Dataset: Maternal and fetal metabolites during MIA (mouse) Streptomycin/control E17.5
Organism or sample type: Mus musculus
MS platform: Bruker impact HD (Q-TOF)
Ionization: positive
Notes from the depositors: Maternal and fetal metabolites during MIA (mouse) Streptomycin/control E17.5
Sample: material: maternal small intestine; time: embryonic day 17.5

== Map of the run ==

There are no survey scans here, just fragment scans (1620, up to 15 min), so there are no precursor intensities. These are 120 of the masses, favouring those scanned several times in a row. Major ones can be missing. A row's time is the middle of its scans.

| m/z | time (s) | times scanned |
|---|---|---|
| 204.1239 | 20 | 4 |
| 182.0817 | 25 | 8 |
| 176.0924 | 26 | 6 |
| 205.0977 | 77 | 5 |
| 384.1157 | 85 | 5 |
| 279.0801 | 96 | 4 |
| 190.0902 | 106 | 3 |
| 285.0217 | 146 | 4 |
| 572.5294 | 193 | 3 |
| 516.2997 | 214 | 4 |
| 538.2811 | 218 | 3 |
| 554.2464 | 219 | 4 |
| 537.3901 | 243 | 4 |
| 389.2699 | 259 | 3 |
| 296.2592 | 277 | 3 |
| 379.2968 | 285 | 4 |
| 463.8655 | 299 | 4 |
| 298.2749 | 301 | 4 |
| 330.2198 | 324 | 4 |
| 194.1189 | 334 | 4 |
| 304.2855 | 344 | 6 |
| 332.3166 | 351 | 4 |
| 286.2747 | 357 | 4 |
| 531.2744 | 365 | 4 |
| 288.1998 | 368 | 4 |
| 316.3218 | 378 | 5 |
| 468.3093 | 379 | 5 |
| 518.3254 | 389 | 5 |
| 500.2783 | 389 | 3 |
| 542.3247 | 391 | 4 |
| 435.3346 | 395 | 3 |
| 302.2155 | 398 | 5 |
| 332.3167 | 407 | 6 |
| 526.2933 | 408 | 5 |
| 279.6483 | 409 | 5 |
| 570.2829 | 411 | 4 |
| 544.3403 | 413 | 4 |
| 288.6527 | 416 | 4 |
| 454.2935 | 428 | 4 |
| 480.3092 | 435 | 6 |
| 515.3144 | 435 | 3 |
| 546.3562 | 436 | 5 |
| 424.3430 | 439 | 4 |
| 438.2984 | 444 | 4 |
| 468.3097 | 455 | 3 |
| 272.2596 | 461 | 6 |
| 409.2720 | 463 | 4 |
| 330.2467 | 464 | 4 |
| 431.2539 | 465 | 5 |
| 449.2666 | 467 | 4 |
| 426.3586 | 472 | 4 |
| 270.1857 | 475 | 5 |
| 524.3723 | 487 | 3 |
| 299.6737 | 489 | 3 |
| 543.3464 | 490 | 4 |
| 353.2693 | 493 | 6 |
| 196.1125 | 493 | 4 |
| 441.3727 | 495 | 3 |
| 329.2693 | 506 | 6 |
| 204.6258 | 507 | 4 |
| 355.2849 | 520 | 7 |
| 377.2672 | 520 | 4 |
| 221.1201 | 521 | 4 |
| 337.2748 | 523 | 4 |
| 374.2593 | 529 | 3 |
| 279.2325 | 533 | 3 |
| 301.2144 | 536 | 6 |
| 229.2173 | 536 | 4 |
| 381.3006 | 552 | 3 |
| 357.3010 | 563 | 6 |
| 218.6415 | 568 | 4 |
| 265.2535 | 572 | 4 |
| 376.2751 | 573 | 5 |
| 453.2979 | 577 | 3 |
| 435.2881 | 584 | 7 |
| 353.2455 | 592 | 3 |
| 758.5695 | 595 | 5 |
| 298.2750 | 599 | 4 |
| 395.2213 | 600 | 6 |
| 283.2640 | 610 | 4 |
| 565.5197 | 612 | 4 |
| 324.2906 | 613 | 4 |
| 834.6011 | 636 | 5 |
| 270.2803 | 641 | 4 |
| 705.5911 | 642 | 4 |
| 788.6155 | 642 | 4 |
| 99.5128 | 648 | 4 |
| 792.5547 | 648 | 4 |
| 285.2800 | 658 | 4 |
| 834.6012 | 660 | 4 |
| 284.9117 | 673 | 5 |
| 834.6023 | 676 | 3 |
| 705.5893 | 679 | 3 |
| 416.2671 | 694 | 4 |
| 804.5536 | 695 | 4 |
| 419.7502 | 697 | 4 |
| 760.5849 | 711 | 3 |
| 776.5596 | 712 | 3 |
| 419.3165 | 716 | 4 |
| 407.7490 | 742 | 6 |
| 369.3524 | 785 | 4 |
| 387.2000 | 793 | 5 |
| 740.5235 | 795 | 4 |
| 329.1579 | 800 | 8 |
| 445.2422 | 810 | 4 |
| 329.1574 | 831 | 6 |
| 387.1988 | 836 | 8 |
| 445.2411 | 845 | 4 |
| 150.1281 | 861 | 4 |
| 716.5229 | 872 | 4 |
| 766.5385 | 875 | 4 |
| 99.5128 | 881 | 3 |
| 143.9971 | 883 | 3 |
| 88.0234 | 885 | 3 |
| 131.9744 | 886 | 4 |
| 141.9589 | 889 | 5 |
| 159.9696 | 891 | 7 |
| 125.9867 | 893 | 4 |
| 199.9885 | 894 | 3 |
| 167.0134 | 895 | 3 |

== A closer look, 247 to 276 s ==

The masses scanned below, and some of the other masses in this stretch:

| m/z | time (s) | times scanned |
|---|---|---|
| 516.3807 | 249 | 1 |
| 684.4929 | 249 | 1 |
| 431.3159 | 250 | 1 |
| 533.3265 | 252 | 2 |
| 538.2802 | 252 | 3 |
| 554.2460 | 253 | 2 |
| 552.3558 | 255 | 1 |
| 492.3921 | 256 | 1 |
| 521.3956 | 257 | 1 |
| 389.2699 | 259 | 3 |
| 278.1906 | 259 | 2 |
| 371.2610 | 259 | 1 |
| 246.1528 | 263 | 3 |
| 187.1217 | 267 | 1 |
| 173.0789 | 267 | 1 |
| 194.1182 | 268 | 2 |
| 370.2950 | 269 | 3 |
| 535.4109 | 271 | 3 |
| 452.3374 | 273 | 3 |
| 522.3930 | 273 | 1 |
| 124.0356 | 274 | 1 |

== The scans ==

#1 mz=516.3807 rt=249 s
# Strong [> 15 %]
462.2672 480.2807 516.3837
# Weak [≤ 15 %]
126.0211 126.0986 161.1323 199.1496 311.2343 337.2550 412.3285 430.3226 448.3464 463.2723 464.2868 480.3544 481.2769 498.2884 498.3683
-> Mass differences fit H2O to 498.3683. Low-mass fragments fit 161.1323 C12H17+.

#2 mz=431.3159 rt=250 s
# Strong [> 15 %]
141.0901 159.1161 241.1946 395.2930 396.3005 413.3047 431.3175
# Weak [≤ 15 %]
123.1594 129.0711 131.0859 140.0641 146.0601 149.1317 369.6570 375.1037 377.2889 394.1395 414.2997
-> Composition C27H43O4+; not identified further. Estimated probability 0.93.
Annotated peaks: 431.3175 C27H43O4+ (precursor); 413.3047 C27H41O3+ (H2O lost); 395.2930 C27H39O2+ (2 H2O lost); 241.1946 C18H25+; 159.1161 C12H15+; 149.1317 C11H17+; 131.0859 C10H11+

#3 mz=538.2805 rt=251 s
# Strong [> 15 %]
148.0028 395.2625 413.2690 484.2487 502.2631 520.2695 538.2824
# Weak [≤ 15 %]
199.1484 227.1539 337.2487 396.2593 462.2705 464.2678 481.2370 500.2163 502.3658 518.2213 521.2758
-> [M+Na]+ of C26H45NO7S; a weak lead is Taurocholic acid, CC(CCC(=O)NCCS(=O)(=O)O)C1CCC2C3C(O)CC4CC(O)CCC4(C)C3CC(O)C12C or something close to it. Estimated probability 0.58. Likely class: Steroids and steroid derivatives.
Annotated peaks: 538.2824 C26H45NNaO7S+ (precursor); 520.2695 C26H43NNaO6S+ (H2O lost); 413.2690 C21H42NaO4S+; 395.2625 C23H39O3S+; 199.1484 C15H19+

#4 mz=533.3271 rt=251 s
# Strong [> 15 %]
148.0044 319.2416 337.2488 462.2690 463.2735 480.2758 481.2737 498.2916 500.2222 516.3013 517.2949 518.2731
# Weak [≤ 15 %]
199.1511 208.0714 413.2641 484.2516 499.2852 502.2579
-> Appears at about the same time as scan 3, and the two masses fit one molecule, C26H45NO7S, as [M+Na]+ there and [M+NH4]+ here. [M+NH4]+ of C26H45NO7S; probably Taurocholic acid, CC(CCC(=O)NCCS(=O)(=O)O)C1CCC2C3C(O)CC4CC(O)CCC4(C)C3CC(O)C12C or a near isomer. Estimated probability 0.77. Likely class: Steroids and steroid derivatives.
Structure candidates for C26H45NO7S [M+NH4]+, most likely first: Taurocholic acid, CC(CCC(=O)NCCS(=O)(=O)O)C1CCC2C3C(O)CC4CC(O)CCC4(C)C3CC(O)C12C: 0.20; CC(CCC(=O)NCCS(=O)(=O)O)C1CCC2C3(O)CCC4CC(O)CCC4(C)C3CC(O)C12C: 0.09; CC(CCC(=O)NCCS(=O)(=O)O)C1CCC2C3C(O)CC4CC(O)CCC4(C)C3(O)CCC12C: 0.05; CC1CC(O)CC2CC(O)C3C(CC(O)C4(C)C(C(C)CCC(=O)NCCS(=O)(=O)O)CCC34)C12: 0.05; CC(CCC(=O)NCCS(=O)(=O)O)C1C(O)CC2C3C(O)CC4CC(O)CCC4(C)C3CCC21C: 0.04; none of these: 0.57
Annotated peaks: 517.2949 C25H45N2O7S+ (CH4 lost); 516.3013 C26H46NO7S+ (NH3 lost); 499.2852 C25H43N2O6S+; 498.2916 C26H44NO6S+ (H2O + NH3 lost); 481.2737 C25H41N2O5S+; 462.2690 C26H40NO4S+; 337.2488 C19H33N2O3+; 199.1511 C12H23S+

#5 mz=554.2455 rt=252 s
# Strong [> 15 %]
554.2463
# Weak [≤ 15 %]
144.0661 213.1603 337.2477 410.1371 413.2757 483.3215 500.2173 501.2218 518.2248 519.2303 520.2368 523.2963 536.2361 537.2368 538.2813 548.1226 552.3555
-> Candidate ion formulas, none certain: C30H34F2N3O5+ 0.17. Mass differences fit H2O to 536.2361, 2 H2O to 518.2248. Low-mass fragments fit 144.0661 C6H10NO3+.

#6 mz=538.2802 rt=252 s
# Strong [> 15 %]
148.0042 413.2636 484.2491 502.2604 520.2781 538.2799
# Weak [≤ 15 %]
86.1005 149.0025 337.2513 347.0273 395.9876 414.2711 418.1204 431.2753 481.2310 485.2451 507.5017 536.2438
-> Appears at about the same time as scan 4, and together they fit one molecule, C26H45NO7S, as [M+NH4]+ there and [M+Na]+ here. [M+Na]+ of C26H45NO7S; a weak lead is Taurocholic acid, CC(CCC(=O)NCCS(=O)(=O)O)C1CCC2C3C(O)CC4CC(O)CCC4(C)C3CC(O)C12C or something close to it.

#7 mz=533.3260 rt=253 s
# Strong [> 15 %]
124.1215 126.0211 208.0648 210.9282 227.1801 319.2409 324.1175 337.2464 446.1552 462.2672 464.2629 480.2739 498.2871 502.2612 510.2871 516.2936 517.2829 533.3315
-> Comes out with scan 3, and together they fit one molecule, C26H45NO7S, as [M+Na]+ there and [M+NH4]+ here. [M+NH4]+ of C26H45NO7S; a weak lead is Taurocholic acid, CC(CCC(=O)NCCS(=O)(=O)O)C1CCC2C3C(O)CC4CC(O)CCC4(C)C3CC(O)C12C or something close to it.

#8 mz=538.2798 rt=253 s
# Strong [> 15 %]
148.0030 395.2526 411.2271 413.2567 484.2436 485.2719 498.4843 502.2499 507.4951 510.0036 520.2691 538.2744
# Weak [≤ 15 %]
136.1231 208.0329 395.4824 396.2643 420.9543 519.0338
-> Appears at about the same time as scan 4, and together they fit one molecule, C26H45NO7S, as [M+NH4]+ there and [M+Na]+ here. From this scan alone: Mass differences fit H2O to 520.2691.

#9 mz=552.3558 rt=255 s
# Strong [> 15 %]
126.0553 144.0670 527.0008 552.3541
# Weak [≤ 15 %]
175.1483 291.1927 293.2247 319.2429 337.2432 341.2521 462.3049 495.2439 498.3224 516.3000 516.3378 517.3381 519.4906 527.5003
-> Mass differences fit 3 H2O to 498.3224. Low-mass fragments fit 126.0553 C6H8NO2+.

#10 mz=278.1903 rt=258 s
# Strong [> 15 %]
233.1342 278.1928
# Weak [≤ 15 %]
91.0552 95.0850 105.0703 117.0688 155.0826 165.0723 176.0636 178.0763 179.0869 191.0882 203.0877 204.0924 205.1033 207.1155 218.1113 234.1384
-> Low-mass fragments fit 105.0703 C8H9+, 95.0850 C7H11+.

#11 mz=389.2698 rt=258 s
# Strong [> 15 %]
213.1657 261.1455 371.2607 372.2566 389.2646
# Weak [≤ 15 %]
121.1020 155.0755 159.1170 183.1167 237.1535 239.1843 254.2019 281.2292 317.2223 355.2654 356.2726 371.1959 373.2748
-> Low-mass fragments fit 159.1170 C12H15+, 121.1020 C9H13+.

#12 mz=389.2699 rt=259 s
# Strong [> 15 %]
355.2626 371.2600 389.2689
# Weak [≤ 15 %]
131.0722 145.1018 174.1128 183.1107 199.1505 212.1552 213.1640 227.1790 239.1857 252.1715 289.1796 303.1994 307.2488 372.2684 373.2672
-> Ion C24H37O4+, likely [M+H]+ of C24H36O4; structure open. Estimated probability 0.71. Likely class: Steroids and steroid derivatives.
Annotated peaks: 389.2689 C24H37O4+ (precursor); 371.2600 C24H35O3+ (H2O lost); 289.1796 C18H25O3+; 227.1790 C17H23+; 213.1640 C16H21+; 145.1018 C11H13+

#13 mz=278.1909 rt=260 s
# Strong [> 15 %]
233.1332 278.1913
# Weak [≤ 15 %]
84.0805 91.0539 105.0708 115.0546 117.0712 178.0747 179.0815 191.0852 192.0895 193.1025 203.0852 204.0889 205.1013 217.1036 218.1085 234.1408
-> Composition C20H24N+; not identified further. Estimated probability 1.00. Likely class: Dibenzocycloheptenes.
Annotated peaks: 278.1913 C20H24N+ (precursor); 234.1408 C18H18+•; 233.1332 C18H17+ (C2H7N lost); 218.1085 C17H14+•; 205.1013 C16H13+ (C4H11N lost); 191.0852 C15H11+ (C5H13N lost); 115.0546 C9H7+; 105.0708 C8H9+; 91.0539 C7H7+; 84.0805 C5H10N+

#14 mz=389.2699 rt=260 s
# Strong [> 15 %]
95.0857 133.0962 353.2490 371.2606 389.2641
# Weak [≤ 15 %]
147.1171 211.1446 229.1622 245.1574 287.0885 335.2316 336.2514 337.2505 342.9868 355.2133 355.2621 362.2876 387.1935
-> Mass differences fit 2 H2O to 353.2490. Low-mass fragments fit 147.1171 C11H15+, 95.0857 C7H11+.

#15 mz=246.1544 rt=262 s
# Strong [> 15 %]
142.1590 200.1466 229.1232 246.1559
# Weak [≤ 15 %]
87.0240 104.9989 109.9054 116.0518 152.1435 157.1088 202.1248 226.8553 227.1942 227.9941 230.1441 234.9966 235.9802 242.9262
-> Not annotated.

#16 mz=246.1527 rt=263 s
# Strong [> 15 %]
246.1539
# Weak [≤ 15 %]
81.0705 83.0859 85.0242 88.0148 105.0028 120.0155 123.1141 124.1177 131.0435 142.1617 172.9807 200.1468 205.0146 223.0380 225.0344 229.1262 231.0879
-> Ion C12H24NO2S+, likely [M+H]+ of C12H23NO2S; structure open.

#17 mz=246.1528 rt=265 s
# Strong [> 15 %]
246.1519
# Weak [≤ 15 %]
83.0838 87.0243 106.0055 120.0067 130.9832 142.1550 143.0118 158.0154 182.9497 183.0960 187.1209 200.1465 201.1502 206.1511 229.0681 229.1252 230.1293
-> Ion formula probably C12H24NO2S+.

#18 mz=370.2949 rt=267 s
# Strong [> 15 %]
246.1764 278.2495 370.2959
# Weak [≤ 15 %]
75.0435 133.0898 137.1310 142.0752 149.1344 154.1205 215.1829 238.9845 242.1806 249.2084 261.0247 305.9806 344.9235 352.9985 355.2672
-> Ion formula probably C21H40NO4+. A better scan would help confirm this.

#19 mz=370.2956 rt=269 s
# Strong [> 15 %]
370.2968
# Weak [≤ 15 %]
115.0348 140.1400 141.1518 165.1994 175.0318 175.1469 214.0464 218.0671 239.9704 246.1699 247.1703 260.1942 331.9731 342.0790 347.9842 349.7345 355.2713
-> Ion formula probably C21H40NO4+.

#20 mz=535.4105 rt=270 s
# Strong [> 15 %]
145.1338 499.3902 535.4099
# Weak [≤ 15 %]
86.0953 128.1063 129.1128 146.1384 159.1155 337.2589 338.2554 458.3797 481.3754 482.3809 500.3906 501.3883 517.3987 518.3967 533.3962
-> Ion C31H55N2O5+, likely [M+H]+ of C31H54N2O5; structure open. A better scan would help confirm this. Estimated probability 0.74.
Structure candidates for C31H54N2O5 [M+H]+, most likely first: CC(=O)NCCCCCNC(=O)CCC(C)C1CCC2C3C(O)C(O)C4CC(O)CCC4(C)C3CCC12C (in silico): 0.09; CC(CCC(=O)NCCCN1CCOCC1)C1CCC2C3C(O)CC4CC(O)CCC4(C)C3CC(O)C12C: 0.09; none of these: 0.82
Annotated peaks: 535.4099 C31H55N2O5+ (precursor); 517.3987 C31H53N2O4+ (H2O lost); 499.3902 C31H51N2O3+ (2 H2O lost); 481.3754 C28H51NO5+•; 145.1338 C7H17N2O+; 128.1063 C7H14NO+

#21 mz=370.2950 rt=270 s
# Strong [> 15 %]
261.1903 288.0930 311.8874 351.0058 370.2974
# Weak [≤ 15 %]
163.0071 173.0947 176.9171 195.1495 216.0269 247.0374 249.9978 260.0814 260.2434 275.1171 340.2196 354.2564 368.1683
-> Ion formula probably C21H40NO4+. A better scan would help confirm this. Some main peaks are unassigned, so the spectrum may be mixed.

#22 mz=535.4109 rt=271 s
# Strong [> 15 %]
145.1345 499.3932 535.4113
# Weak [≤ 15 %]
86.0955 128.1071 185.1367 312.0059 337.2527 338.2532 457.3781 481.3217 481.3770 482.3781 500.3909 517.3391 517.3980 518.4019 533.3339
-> Ion C31H55N2O5+, likely [M+H]+ of C31H54N2O5; structure open. A better scan would help confirm this. Estimated probability 0.74.
Structure candidates for C31H54N2O5 [M+H]+, most likely first: CC(=O)NCCCCCNC(=O)CCC(C)C1CCC2C3C(O)C(O)C4CC(O)CCC4(C)C3CCC12C (in silico): 0.09; CC(CCC(=O)NCCCN1CCOCC1)C1CCC2C3C(O)CC4CC(O)CCC4(C)C3CC(O)C12C: 0.09; none of these: 0.82
Annotated peaks: 535.4113 C31H55N2O5+ (precursor); 481.3770 C28H51NO5+•; 457.3781 C29H49N2O2+ (C2H6O3 lost); 145.1345 C7H17N2O+; 128.1071 C7H14NO+

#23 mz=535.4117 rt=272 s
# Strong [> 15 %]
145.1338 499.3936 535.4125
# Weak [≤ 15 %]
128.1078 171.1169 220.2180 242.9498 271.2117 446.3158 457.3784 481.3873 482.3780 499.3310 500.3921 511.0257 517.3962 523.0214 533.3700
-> Ion C31H55N2O5+, likely [M+H]+ of C31H54N2O5; structure open.

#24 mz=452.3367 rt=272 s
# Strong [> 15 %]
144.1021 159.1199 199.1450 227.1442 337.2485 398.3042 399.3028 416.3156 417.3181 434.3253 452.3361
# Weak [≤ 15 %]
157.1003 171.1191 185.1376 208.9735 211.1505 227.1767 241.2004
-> Ion C26H46NO5+, likely [M+H]+ of C26H45NO5; structure open. Estimated probability 0.80. Likely class: Steroids and steroid derivatives.
Structure candidates for C26H45NO5 [M+H]+, most likely first: COC(=O)CCC(C)C1CCC2C3C(O)CC4CC(O)(CN)CCC4(C)C3CC(O)C12C: 0.19; CC(CCC(=O)OCCN)C1CCC2C3C(O)CC4CC(O)CCC4(C)C3CC(O)C12C: 0.07; CC(CCC(=O)O)C1CCC2C3C(O)CC4CC(OCCN)CCC4(C)C3CC(O)C12C: 0.07; CC(CCC(=O)NCCO)C1CCC2C3C(O)CC4CC(O)CCC4(C)C3CC(O)C12C (in silico): 0.04; none of these: 0.63
Annotated peaks: 452.3361 C26H46NO5+ (precursor); 434.3253 C26H44NO4+ (H2O lost); 416.3156 C26H42NO3+ (2 H2O lost); 398.3042 C26H40NO2+ (3 H2O lost); 227.1442 C16H19O+; 144.1021 C7H14NO2+

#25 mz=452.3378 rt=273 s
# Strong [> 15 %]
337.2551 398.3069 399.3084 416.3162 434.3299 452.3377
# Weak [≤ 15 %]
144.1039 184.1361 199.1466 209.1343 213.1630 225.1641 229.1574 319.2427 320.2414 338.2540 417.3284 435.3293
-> Ion C26H46NO5+, likely [M+H]+ of C26H45NO5; structure open. Estimated probability 0.87. Likely class: Steroids and steroid derivatives.
Structure candidates for C26H45NO5 [M+H]+, most likely first: COC(=O)CCC(C)C1CCC2C3C(O)CC4CC(O)(CN)CCC4(C)C3CC(O)C12C: 0.14; CC(CCC(=O)O)C1CCC2C3C(O)CC4CC(OCCN)CCC4(C)C3CC(O)C12C: 0.07; CC(CCC(=O)OCCN)C1CCC2C3C(O)CC4CC(O)CCC4(C)C3CC(O)C12C: 0.04; none of these: 0.75
Annotated peaks: 452.3377 C26H46NO5+ (precursor); 416.3162 C26H42NO3+ (2 H2O lost); 398.3069 C26H40NO2+ (3 H2O lost); 319.2427 C24H31+; 225.1641 C17H21+; 213.1630 C16H21+

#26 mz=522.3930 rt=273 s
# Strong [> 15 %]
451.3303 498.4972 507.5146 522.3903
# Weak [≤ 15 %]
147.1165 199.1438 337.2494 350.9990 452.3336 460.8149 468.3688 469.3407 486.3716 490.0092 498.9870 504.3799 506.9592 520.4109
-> Mass differences fit 2 H2O to 486.3716. Low-mass fragments fit 147.1165 C11H15+.

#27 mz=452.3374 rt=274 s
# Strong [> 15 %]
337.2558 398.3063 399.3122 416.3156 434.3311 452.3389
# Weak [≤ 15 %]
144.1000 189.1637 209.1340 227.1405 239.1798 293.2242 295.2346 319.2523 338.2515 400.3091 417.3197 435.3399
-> Ion C26H46NO5+, likely [M+H]+ of C26H45NO5; structure open. Estimated probability 0.88. Likely class: Steroids and steroid derivatives.
Structure candidates for C26H45NO5 [M+H]+, most likely first: COC(=O)CCC(C)C1CCC2C3C(O)CC4CC(O)(CN)CCC4(C)C3CC(O)C12C: 0.15; CC(CCC(=O)O)C1CCC2C3C(O)CC4CC(OCCN)CCC4(C)C3CC(O)C12C: 0.09; CC(CCC(=O)NCCO)C1CCC2C3C(O)C(O)C4CC(O)CCC4(C)C3CCC12C (in silico): 0.03; none of these: 0.73
Annotated peaks: 452.3389 C26H46NO5+ (precursor); 416.3156 C26H42NO3+ (2 H2O lost); 398.3063 C26H40NO2+ (3 H2O lost); 239.1798 C18H23+; 189.1637 C14H21+

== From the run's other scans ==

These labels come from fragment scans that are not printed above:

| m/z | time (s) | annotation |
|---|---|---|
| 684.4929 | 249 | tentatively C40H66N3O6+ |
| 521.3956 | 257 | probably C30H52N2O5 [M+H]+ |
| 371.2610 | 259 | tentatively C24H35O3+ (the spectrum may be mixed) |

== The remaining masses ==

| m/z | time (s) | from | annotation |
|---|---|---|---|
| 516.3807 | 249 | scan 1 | unknown |
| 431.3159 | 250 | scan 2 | C27H43O4+ |
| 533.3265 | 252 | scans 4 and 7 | likely Taurocholic acid or an isomer, C26H45NO7S [M+NH4]+ |
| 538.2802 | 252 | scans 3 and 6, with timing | probably [M+Na]+ of the molecule that gives 533.3265 (likely Taurocholic acid or an isomer) |
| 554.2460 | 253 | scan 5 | unknown |
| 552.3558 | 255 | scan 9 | unknown |
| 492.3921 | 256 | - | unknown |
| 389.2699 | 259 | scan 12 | probably C24H36O4 [M+H]+ |
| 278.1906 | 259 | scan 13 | C20H24N+ |
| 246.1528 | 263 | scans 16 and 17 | probably C12H23NO2S [M+H]+ |
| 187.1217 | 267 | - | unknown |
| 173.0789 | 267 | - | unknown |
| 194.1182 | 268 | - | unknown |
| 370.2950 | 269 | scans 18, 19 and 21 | tentatively C21H40NO4+ |
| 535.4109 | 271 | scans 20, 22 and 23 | probably C31H54N2O5 [M+H]+ |
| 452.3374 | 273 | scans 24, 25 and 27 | probably C26H45NO5 [M+H]+ |
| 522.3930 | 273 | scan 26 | unknown |
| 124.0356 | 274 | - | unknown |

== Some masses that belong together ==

- At 252 s, 2 masses probably come from one molecule, likely Taurocholic acid or an isomer (C26H45NO7S): 533.3265 [M+NH4]+ and 538.2802 [M+Na]+.